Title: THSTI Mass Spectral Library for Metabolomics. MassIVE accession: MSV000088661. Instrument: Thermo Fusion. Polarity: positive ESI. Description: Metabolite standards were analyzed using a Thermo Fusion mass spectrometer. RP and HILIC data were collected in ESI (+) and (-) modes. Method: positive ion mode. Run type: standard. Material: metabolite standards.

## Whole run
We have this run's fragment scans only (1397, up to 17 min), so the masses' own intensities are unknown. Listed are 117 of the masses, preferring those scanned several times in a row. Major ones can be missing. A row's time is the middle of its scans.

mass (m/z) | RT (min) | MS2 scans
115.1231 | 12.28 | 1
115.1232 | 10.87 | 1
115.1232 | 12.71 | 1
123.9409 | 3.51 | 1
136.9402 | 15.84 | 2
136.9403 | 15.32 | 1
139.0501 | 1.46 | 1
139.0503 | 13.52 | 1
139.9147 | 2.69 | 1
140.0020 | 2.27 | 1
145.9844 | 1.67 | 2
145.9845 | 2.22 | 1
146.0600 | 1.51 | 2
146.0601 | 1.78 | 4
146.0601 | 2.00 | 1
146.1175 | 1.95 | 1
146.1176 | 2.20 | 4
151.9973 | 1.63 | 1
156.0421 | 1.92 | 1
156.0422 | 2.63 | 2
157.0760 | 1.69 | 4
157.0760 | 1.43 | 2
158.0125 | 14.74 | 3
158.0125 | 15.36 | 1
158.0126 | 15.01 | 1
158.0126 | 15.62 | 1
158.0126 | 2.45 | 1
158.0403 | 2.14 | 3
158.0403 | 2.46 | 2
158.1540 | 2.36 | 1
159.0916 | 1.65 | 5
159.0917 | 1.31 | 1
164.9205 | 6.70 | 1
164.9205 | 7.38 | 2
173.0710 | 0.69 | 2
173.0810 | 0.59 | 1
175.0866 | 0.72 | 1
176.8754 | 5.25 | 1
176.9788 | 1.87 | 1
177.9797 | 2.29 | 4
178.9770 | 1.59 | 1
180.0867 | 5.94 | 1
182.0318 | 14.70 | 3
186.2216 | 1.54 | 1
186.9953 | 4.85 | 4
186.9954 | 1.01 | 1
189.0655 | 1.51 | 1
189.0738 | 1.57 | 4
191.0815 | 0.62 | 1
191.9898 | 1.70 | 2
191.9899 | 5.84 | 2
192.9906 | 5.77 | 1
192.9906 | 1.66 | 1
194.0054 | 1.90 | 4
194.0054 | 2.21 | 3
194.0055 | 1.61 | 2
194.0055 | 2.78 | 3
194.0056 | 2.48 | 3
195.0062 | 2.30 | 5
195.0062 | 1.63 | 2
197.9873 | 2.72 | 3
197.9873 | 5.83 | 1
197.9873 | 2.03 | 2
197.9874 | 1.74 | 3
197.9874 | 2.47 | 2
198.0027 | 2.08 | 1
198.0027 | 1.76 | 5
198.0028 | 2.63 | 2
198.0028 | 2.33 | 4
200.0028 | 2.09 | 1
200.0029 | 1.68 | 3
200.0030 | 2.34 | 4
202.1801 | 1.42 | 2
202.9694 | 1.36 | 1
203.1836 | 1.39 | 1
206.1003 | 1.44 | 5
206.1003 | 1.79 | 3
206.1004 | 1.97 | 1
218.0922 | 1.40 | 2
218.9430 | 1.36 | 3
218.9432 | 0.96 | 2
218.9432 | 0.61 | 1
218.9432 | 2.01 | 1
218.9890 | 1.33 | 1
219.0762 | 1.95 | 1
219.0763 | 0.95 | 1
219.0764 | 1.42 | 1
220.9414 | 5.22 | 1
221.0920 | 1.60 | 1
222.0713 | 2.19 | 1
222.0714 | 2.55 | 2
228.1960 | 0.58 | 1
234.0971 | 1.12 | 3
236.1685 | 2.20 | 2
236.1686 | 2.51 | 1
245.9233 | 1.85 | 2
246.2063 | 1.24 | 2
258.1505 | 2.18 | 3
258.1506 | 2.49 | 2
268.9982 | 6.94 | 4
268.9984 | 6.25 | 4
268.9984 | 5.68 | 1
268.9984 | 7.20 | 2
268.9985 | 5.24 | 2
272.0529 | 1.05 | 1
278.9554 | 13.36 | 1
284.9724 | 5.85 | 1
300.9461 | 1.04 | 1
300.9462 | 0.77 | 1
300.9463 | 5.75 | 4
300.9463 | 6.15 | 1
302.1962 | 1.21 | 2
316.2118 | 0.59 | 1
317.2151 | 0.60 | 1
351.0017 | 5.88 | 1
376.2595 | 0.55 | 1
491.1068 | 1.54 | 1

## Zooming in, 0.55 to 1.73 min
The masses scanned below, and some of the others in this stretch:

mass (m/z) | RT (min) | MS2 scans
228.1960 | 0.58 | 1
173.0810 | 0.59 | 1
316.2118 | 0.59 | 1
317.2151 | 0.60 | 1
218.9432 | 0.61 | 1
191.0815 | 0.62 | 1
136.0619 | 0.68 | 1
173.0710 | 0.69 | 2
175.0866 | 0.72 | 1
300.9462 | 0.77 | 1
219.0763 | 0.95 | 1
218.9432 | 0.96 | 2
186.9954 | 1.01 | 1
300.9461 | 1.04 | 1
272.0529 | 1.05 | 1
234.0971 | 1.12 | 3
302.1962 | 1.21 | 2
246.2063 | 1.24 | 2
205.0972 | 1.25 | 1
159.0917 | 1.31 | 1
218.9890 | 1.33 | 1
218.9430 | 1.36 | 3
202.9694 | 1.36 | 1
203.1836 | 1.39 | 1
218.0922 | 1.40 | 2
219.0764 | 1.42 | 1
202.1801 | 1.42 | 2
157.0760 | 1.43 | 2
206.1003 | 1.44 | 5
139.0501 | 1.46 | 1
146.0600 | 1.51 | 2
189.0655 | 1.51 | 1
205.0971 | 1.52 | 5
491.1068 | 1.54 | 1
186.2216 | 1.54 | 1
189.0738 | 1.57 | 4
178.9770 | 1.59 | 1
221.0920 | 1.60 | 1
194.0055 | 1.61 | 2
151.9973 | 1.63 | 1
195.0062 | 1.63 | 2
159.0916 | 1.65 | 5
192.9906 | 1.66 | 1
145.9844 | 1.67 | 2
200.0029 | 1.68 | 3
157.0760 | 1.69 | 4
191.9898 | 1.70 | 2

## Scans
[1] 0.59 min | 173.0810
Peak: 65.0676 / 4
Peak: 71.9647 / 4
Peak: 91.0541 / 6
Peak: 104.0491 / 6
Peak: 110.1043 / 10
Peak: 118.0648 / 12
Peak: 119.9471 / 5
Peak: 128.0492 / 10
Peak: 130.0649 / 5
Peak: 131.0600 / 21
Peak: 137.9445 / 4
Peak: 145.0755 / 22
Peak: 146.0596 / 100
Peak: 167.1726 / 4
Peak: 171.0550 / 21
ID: Low-mass fragments fit 145.0755 C9H9N2+, 131.0600 C8H7N2+, 130.0649 C9H8N+, 128.0492 C9H6N+, 118.0648 C8H8N+, 104.0491 C7H6N+.

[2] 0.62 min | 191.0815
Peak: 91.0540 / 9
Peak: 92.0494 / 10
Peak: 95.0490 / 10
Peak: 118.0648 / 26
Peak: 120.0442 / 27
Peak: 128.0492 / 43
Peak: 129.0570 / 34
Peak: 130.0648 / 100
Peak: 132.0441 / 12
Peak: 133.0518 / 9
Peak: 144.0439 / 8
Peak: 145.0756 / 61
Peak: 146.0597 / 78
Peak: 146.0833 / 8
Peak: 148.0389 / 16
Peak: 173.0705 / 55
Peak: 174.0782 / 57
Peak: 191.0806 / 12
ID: Likely formula C10H10N2O2 ([M+H]+, ion C10H11N2O2+).
Fragment ions:
  191.0806: C10H11N2O2+ (precursor)
  174.0782: C10H10N2O+•
  173.0705: C10H9N2O+ (H2O lost)
  148.0389: C8H6NO2+ (C2H5N lost)
  146.0597: C9H8NO+ (CH3NO lost)
  145.0756: C9H9N2+ (CH2O2 lost)
  144.0439: C9H6NO+ (CH5NO lost)
  132.0441: C8H6NO+ (C2H5NO lost)
  130.0648: C9H8N+ (CH3NO2 lost)
  129.0570: C9H7N+•
  128.0492: C9H6N+ (CH5NO2 lost)
  120.0442: C7H6NO+ (C3H5NO lost)
  118.0648: C8H8N+ (C2H3NO2 lost)
  95.0490: C6H7O+ (C4H4N2O lost)
  92.0494: C6H6N+ (C4H5NO2 lost)
  91.0540: C7H7+

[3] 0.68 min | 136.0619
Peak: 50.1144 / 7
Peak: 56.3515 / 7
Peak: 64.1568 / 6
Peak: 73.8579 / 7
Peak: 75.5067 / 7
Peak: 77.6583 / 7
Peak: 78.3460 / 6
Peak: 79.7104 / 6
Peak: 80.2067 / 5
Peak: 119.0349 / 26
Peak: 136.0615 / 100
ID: Ion formula C5H6N5+; adduct and structure open. A better scan would help confirm this.

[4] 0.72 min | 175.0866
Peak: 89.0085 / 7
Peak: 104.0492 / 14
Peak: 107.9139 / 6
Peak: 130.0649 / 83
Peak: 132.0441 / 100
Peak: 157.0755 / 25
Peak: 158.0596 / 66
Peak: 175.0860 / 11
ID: Likely formula C10H10N2O ([M+H]+, ion C10H11N2O+).
Fragment ions:
  175.0860: C10H11N2O+ (precursor)
  158.0596: C10H8NO+ (NH3 lost)
  157.0755: C10H9N2+ (H2O lost)
  132.0441: C8H6NO+ (C2H5N lost)
  130.0649: C9H8N+ (CH3NO lost)
  104.0492: C7H6N+ (C3H5NO lost)

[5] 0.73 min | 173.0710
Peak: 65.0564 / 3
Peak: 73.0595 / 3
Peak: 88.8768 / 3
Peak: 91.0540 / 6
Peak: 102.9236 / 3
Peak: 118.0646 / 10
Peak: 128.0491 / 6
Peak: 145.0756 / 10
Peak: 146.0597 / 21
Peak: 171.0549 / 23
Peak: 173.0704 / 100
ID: Elutes with scan 2, and the two masses fit one molecule, C10H10N2O2, as [M+H]+ there and [M+H-H2O]+ here. So this ion is probably C10H9N2O+.
Fragment ions:
  173.0704: C10H9N2O+ (precursor)
  146.0597: C9H8NO+ (HCN lost)
  145.0756: C9H9N2+ (CO lost)
  128.0491: C9H6N+ (CH3NO lost)
  118.0646: C8H8N+ (C2HNO lost)
  91.0540: C7H7+ (C3H2N2O lost)

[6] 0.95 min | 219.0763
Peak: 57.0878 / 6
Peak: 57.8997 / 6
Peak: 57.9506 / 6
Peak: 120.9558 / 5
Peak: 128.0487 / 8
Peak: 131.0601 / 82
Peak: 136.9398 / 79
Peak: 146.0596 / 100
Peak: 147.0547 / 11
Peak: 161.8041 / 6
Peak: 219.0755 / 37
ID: Likely formula C11H10N2O3 ([M+H]+, ion C11H11N2O3+).
Fragment ions:
  219.0755: C11H11N2O3+ (precursor)
  147.0547: C8H7N2O+ (C3H4O2 lost)
  146.0596: C9H8NO+ (C2H3NO2 lost)
  131.0601: C8H7N2+ (C3H4O3 lost)
  128.0487: C9H6N+ (C2H5NO3 lost)

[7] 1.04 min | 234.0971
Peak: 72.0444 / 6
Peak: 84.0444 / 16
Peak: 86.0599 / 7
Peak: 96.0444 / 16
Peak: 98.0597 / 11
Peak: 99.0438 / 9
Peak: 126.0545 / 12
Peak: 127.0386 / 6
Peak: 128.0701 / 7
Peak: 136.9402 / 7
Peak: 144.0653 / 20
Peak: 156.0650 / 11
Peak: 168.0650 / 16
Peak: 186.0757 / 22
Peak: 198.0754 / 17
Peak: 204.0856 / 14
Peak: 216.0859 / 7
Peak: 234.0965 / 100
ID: Ion formula C9H16NO6+; adduct and structure open.
Fragment ions:
  234.0965: C9H16NO6+ (precursor)
  216.0859: C9H14NO5+ (H2O lost)
  204.0856: C8H14NO5+ (CH2O lost)
  198.0754: C9H12NO4+ (2 H2O lost)
  186.0757: C8H12NO4+ (CH4O2 lost)
  168.0650: C8H10NO3+
  156.0650: C7H10NO3+ (C2H6O3 lost)
  144.0653: C6H10NO3+ (C3H6O3 lost)
  128.0701: C6H10NO2+
  127.0386: C6H7O3+
  126.0545: C6H8NO2+
  99.0438: C5H7O2+
  98.0597: C5H8NO+
  96.0444: C5H6NO+
  86.0599: C4H8NO+
  84.0444: C4H6NO+
  72.0444: C3H6NO+

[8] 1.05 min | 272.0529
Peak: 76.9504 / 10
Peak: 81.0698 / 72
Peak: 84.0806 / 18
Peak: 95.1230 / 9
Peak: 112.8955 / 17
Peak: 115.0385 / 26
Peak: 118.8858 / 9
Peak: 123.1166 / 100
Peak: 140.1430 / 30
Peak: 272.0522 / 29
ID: Ion formula C9H15KNO6+; adduct and structure open. Another ion of the same compound would help confirm this.
Fragment ions:
  272.0522: C9H15KNO6+ (precursor)
  115.0385: C5H7O3+
  84.0806: C5H10N+
  81.0698: C6H9+

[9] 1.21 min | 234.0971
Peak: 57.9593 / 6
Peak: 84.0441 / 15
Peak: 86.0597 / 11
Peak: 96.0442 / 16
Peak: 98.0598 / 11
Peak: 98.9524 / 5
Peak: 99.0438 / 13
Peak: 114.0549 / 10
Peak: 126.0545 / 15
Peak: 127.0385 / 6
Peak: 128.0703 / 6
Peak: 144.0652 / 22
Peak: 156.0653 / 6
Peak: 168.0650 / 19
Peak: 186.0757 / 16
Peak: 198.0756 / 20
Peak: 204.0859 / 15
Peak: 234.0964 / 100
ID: Ion formula C9H16NO6+; adduct and structure open.
Fragment ions:
  234.0964: C9H16NO6+ (precursor)
  204.0859: C8H14NO5+ (CH2O lost)
  198.0756: C9H12NO4+ (2 H2O lost)
  186.0757: C8H12NO4+ (CH4O2 lost)
  168.0650: C8H10NO3+
  156.0653: C7H10NO3+ (C2H6O3 lost)
  144.0652: C6H10NO3+ (C3H6O3 lost)
  128.0703: C6H10NO2+
  127.0385: C6H7O3+
  126.0545: C6H8NO2+
  114.0549: C5H8NO2+
  99.0438: C5H7O2+
  98.0598: C5H8NO+
  96.0442: C5H6NO+
  86.0597: C4H8NO+
  84.0441: C4H6NO+

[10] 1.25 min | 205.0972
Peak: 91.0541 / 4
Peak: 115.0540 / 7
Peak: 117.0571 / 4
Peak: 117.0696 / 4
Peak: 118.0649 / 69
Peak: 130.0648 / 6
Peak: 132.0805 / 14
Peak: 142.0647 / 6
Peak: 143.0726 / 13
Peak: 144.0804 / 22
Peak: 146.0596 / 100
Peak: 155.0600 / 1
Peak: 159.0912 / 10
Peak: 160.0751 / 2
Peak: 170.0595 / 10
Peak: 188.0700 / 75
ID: [M+H]+ of Tryptophan (C11H12N2O2); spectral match. NC(Cc1c[nH]c2ccccc12)C(=O)O.
Fragment ions:
  188.0700: C11H10NO2+ (NH3 lost)
  170.0595: C11H8NO+ (H2O + NH3 lost)
  160.0751: C10H10NO+ (CH3NO lost)
  159.0912: C10H11N2+ tryptophan immonium
  146.0596: C9H8NO+ (C2H5NO lost)
  144.0804: C10H10N+ (CH3NO2 lost)
  143.0726: C10H9N+•
  142.0647: C10H8N+ (CH5NO2 lost)
  132.0805: C9H10N+ (*Cc1c[nH]c2ccccc12)
  130.0648: C9H8N+ indolylmethyl (quinolinium)
  118.0649: C8H8N+ (*c1c[nH]c2ccccc12)
  117.0696: C9H9+ (C2H4N2O2 lost)
  115.0540: C9H7+ (C2H6N2O2 lost)
  91.0541: C7H7+

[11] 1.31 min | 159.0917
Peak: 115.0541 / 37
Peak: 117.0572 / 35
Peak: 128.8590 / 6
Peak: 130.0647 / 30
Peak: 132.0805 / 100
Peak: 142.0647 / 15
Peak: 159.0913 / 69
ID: Likely formula C10H10N2 ([M+H]+, ion C10H11N2+).
Fragment ions:
  159.0913: C10H11N2+ (precursor)
  142.0647: C10H8N+ (NH3 lost)
  132.0805: C9H10N+ (HCN lost)
  130.0647: C9H8N+ (CH3N lost)
  117.0572: C8H7N+•
  115.0541: C9H7+ (CH4N2 lost)
Structure candidates for C10H10N2 [M+H]+, most likely first:
  1,2,3,4-tetrahydropyrrolo[2,3-b]indole, c1ccc2c3c([nH]c2c1)NCC3, p=0.15
  other, p=0.85

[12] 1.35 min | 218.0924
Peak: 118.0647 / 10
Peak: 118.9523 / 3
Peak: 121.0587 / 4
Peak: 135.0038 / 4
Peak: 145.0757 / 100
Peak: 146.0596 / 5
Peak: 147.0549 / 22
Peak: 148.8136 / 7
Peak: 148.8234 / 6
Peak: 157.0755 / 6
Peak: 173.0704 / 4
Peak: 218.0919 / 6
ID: Likely formula C11H11N3O2 ([M+H]+, ion C11H12N3O2+).
Fragment ions:
  218.0919: C11H12N3O2+ (precursor)
  173.0704: C10H9N2O+ (CH3NO lost)
  157.0755: C10H9N2+ (CH3NO2 lost)
  147.0549: C8H7N2O+ (C3H5NO lost)
  146.0596: C9H8NO+ (C2H4N2O lost)
  145.0757: C9H9N2+ (C2H3NO2 lost)
  118.0647: C8H8N+

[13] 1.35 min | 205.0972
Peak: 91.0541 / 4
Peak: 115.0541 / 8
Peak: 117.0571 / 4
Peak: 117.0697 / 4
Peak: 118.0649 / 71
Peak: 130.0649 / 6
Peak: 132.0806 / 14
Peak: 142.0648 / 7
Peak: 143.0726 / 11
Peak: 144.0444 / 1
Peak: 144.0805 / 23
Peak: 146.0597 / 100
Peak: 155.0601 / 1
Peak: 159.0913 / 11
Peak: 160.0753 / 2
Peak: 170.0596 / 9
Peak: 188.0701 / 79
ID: [M+H]+ of Tryptophan (C11H12N2O2); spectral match. NC(Cc1c[nH]c2ccccc12)C(=O)O.
Fragment ions:
  188.0701: C11H10NO2+ (NH3 lost)
  170.0596: C11H8NO+ (H2O + NH3 lost)
  160.0753: C10H10NO+ (CH3NO lost)
  159.0913: C10H11N2+ tryptophan immonium
  146.0597: C9H8NO+ (C2H5NO lost)
  144.0805: C10H10N+ (CH3NO2 lost)
  143.0726: C10H9N+•
  142.0648: C10H8N+ (CH5NO2 lost)
  132.0806: C9H10N+ (*Cc1c[nH]c2ccccc12)
  130.0649: C9H8N+ indolylmethyl (quinolinium)
  118.0649: C8H8N+ (*c1c[nH]c2ccccc12)
  117.0697: C9H9+ (C2H4N2O2 lost)
  115.0541: C9H7+ (C2H6N2O2 lost)
  91.0541: C7H7+

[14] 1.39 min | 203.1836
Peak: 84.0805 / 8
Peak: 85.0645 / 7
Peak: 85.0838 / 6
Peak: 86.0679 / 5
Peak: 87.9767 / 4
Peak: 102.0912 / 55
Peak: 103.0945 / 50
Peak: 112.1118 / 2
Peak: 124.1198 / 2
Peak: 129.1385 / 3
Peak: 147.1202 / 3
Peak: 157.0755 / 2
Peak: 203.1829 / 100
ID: Likely 4-Hydroxy-1-(2-hydroxyethyl)-2,2,6,6-tetramethylpiperidine, CC1(C)CC(O)CC(C)(C)N1CCO (C11H23NO2, [M+H]+). Class: Piperidines. The selected precursor is its M+1 isotope peak.

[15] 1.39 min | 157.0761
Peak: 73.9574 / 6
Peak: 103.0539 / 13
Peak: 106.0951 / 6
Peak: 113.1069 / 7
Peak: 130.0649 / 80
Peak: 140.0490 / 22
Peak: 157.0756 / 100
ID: Likely formula C10H8N2 ([M+H]+, ion C10H9N2+).
Fragment ions:
  157.0756: C10H9N2+ (precursor)
  140.0490: C10H6N+ (NH3 lost)
  130.0649: C9H8N+ (HCN lost)
  103.0539: C8H7+ (C2H2N2 lost)

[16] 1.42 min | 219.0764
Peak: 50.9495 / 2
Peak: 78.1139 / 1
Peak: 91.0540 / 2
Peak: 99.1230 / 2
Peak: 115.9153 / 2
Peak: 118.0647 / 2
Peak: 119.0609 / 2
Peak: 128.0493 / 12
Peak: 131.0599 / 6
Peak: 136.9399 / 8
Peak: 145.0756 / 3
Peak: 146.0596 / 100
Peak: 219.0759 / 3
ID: Likely formula C11H10N2O3 ([M+H]+, ion C11H11N2O3+).
Fragment ions:
  219.0759: C11H11N2O3+ (precursor)
  146.0596: C9H8NO+ (C2H3NO2 lost)
  131.0599: C8H7N2+ (C3H4O3 lost)
  128.0493: C9H6N+ (C2H5NO3 lost)

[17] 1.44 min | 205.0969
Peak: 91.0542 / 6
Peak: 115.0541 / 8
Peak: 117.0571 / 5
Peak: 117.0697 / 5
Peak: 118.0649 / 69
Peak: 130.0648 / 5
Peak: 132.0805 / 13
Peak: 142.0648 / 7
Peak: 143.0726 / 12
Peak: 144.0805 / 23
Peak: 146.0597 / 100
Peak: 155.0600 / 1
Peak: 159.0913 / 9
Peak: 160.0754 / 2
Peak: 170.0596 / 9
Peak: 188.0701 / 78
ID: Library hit: Tryptophan; C11H12N2O2; [M+H]+; NC(Cc1c[nH]c2ccccc12)C(=O)O. Belongs to Organoheterocyclic compounds > Indoles and derivatives.
Fragment ions:
  188.0701: C11H10NO2+ (NH3 lost)
  170.0596: C11H8NO+ (H2O + NH3 lost)
  160.0754: C10H10NO+ (CH3NO lost)
  159.0913: C10H11N2+ tryptophan immonium
  146.0597: C9H8NO+ (C2H5NO lost)
  144.0805: C10H10N+ (CH3NO2 lost)
  143.0726: C10H9N+•
  142.0648: C10H8N+ (CH5NO2 lost)
  132.0805: C9H10N+ (*Cc1c[nH]c2ccccc12)
  130.0648: C9H8N+ indolylmethyl (quinolinium)
  118.0649: C8H8N+ (*c1c[nH]c2ccccc12)
  117.0697: C9H9+ (C2H4N2O2 lost)
  115.0541: C9H7+ (C2H6N2O2 lost)
  91.0542: C7H7+

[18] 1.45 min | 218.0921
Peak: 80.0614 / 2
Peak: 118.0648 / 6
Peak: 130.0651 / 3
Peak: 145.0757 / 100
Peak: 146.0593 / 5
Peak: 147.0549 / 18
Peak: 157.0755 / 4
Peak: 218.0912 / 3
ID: Likely formula C11H11N3O2 ([M+H]+, ion C11H12N3O2+).
Fragment ions:
  218.0912: C11H12N3O2+ (precursor)
  157.0755: C10H9N2+ (CH3NO2 lost)
  147.0549: C8H7N2O+ (C3H5NO lost)
  146.0593: C9H8NO+ (C2H4N2O lost)
  145.0757: C9H9N2+ (C2H3NO2 lost)
  118.0648: C8H8N+

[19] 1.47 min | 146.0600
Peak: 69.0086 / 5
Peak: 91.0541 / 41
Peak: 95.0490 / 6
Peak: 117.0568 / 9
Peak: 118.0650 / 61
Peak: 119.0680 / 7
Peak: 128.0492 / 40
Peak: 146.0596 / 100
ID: Ion formula C9H8NO+; adduct and structure open. Possibly formed in the source.
Fragment ions:
  146.0596: C9H8NO+ (precursor)
  128.0492: C9H6N+ (H2O lost)
  118.0650: C8H8N+ (CO lost)
  117.0568: C8H7N+•
  91.0541: C7H7+ (C2HNO lost)

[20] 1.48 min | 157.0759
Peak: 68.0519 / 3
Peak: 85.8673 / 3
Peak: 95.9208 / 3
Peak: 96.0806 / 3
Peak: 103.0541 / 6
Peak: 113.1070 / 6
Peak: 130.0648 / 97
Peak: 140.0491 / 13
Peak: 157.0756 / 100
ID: Likely formula C10H8N2 ([M+H]+, ion C10H9N2+).
Fragment ions:
  157.0756: C10H9N2+ (precursor)
  140.0491: C10H6N+ (NH3 lost)
  130.0648: C9H8N+ (HCN lost)
  103.0541: C8H7+ (C2H2N2 lost)

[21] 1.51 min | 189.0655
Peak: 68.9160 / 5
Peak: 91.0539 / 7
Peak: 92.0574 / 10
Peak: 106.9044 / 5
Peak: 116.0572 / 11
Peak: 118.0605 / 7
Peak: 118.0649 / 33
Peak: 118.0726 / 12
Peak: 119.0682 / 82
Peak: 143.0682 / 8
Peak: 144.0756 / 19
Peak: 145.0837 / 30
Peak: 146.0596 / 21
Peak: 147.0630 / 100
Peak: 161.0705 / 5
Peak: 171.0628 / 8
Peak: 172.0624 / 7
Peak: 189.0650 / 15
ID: Best ion formula, uncertain: C10H9N2O2+. The call may need more than this one scan. Much of the strong signal is not assigned to this ion.

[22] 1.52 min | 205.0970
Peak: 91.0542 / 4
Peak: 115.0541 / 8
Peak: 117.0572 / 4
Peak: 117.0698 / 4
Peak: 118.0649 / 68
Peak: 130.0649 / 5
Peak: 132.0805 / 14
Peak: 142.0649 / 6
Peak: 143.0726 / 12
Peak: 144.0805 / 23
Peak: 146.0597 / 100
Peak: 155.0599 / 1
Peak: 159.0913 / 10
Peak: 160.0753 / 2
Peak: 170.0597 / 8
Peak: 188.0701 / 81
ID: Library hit: Tryptophan; C11H12N2O2; [M+H]+; NC(Cc1c[nH]c2ccccc12)C(=O)O.
Fragment ions:
  188.0701: C11H10NO2+ (NH3 lost)
  170.0597: C11H8NO+ (H2O + NH3 lost)
  160.0753: C10H10NO+ (CH3NO lost)
  159.0913: C10H11N2+ tryptophan immonium
  146.0597: C9H8NO+ (C2H5NO lost)
  144.0805: C10H10N+ (CH3NO2 lost)
  143.0726: C10H9N+•
  142.0649: C10H8N+ (CH5NO2 lost)
  132.0805: C9H10N+ (*Cc1c[nH]c2ccccc12)
  130.0649: C9H8N+ indolylmethyl (quinolinium)
  118.0649: C8H8N+ (*c1c[nH]c2ccccc12)
  117.0698: C9H9+ (C2H4N2O2 lost)
  115.0541: C9H7+ (C2H6N2O2 lost)
  91.0542: C7H7+

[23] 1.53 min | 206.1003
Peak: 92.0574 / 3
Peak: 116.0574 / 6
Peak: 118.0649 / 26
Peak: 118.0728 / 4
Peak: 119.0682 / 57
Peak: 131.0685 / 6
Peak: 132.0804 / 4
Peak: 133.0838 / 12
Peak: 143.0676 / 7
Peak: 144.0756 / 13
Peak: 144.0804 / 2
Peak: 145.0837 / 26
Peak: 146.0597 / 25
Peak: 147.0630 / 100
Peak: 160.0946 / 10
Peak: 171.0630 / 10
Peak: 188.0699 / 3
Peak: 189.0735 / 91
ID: Ion formula C11H13N2O2+; adduct and structure open. The selected precursor is its M+1 isotope peak.

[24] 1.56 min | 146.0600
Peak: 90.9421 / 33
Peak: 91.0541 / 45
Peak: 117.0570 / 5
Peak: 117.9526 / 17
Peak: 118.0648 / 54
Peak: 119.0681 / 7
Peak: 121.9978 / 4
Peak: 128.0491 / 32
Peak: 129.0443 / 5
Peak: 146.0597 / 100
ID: Ion formula C9H8NO+; adduct and structure open. Possibly formed in the source.
Fragment ions:
  146.0597: C9H8NO+ (precursor)
  128.0491: C9H6N+ (H2O lost)
  118.0648: C8H8N+ (CO lost)
  117.0570: C8H7N+•
  91.0541: C7H7+ (C2HNO lost)

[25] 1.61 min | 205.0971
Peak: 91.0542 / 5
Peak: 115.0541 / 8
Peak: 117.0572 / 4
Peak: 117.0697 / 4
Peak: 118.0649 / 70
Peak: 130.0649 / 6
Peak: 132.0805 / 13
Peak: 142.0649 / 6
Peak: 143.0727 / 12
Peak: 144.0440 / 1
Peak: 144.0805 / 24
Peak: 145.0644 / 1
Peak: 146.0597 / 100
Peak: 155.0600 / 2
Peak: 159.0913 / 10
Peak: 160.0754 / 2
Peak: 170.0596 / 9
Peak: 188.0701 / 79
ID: Putatively Tryptophan (C11H12N2O2, [M+H]+): NC(Cc1c[nH]c2ccccc12)C(=O)O. (Organoheterocyclic compounds / Indoles and derivatives).
Fragment ions:
  188.0701: C11H10NO2+ (NH3 lost)
  170.0596: C11H8NO+ (H2O + NH3 lost)
  160.0754: C10H10NO+ (CH3NO lost)
  159.0913: C10H11N2+ tryptophan immonium
  146.0597: C9H8NO+ (C2H5NO lost)
  144.0805: C10H10N+ (CH3NO2 lost)
  143.0727: C10H9N+•
  142.0649: C10H8N+ (CH5NO2 lost)
  132.0805: C9H10N+ (*Cc1c[nH]c2ccccc12)
  130.0649: C9H8N+ indolylmethyl (quinolinium)
  118.0649: C8H8N+ (*c1c[nH]c2ccccc12)
  117.0697: C9H9+ (C2H4N2O2 lost)
  115.0541: C9H7+ (C2H6N2O2 lost)
  91.0542: C7H7+

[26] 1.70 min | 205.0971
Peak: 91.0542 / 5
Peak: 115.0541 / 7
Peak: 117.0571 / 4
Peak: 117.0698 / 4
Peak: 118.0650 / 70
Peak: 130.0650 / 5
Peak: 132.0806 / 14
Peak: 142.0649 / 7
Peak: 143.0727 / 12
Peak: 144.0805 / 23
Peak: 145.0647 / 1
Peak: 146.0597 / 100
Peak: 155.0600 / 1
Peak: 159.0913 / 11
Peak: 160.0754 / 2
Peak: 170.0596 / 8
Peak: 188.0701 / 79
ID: [M+H]+ of Tryptophan (C11H12N2O2); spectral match. NC(Cc1c[nH]c2ccccc12)C(=O)O. Belongs to Organoheterocyclic compounds / Indoles and derivatives.
Fragment ions:
  188.0701: C11H10NO2+ (NH3 lost)
  170.0596: C11H8NO+ (H2O + NH3 lost)
  160.0754: C10H10NO+ (CH3NO lost)
  159.0913: C10H11N2+ tryptophan immonium
  146.0597: C9H8NO+ (C2H5NO lost)
  144.0805: C10H10N+ (CH3NO2 lost)
  143.0727: C10H9N+•
  142.0649: C10H8N+ (CH5NO2 lost)
  132.0806: C9H10N+ (*Cc1c[nH]c2ccccc12)
  130.0650: C9H8N+ indolylmethyl (quinolinium)
  118.0650: C8H8N+ (*c1c[nH]c2ccccc12)
  117.0698: C9H9+ (C2H4N2O2 lost)
  115.0541: C9H7+ (C2H6N2O2 lost)
  91.0542: C7H7+

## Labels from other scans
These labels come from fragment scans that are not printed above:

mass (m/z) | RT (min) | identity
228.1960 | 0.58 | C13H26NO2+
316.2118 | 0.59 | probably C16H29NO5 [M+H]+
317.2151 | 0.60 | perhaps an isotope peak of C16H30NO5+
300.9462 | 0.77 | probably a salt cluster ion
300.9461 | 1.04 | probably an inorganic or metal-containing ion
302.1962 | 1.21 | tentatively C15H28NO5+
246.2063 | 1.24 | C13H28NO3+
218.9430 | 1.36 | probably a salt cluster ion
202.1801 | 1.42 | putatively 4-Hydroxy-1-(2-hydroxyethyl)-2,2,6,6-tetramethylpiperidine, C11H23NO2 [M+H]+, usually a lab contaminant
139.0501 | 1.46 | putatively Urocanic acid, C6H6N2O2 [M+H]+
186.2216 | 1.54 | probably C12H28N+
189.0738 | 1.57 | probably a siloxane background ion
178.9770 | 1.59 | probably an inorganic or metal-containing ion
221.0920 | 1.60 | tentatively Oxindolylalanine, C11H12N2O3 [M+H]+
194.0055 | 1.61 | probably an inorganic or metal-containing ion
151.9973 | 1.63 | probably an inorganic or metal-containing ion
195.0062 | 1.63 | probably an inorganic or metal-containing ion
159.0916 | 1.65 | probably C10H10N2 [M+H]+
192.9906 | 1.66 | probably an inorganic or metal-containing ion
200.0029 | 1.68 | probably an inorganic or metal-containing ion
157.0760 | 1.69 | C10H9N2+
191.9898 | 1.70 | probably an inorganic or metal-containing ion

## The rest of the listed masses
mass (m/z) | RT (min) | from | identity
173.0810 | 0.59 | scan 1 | not assigned
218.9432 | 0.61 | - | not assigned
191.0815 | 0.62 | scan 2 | probably C10H10N2O2 [M+H]+
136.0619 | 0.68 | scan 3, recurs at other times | probably C5H6N5+ (perhaps background, or a peak's tail)
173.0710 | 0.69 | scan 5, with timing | probably [M+H-H2O]+ of the molecule that gives 191.0815 (C10H10N2O2)
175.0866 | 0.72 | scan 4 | probably C10H10N2O [M+H]+
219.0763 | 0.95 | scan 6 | probably C11H10N2O3 [M+H]+
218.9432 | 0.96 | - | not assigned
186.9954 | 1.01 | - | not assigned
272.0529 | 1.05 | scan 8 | probably C9H15KNO6+
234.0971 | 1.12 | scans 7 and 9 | C9H16NO6+
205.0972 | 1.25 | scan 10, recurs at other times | putatively Tryptophan, C11H12N2O2 [M+H]+ (perhaps background, or a peak's tail)
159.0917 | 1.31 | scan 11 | probably C10H10N2 [M+H]+
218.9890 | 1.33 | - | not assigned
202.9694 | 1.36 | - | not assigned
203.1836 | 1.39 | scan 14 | perhaps an isotope peak of C11H24NO2+
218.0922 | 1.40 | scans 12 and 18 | probably C11H11N3O2 [M+H]+
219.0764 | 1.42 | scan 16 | probably C11H10N2O3 [M+H]+
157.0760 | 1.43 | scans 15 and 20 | probably C10H8N2 [M+H]+
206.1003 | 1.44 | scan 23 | perhaps an isotope peak of C11H13N2O2+
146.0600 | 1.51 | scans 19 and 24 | C9H8NO+
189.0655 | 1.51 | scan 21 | tentatively C10H9N2O2+ (the spectrum may be mixed)
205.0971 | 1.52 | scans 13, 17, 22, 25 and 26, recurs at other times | putatively Tryptophan, C11H12N2O2 [M+H]+ (perhaps background, or a peak's tail)
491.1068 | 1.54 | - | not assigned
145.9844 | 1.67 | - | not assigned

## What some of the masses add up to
- At 0.62 min, 2 masses probably come from one molecule, C10H10N2O2: 191.0815 [M+H]+ and 173.0710 [M+H-H2O]+.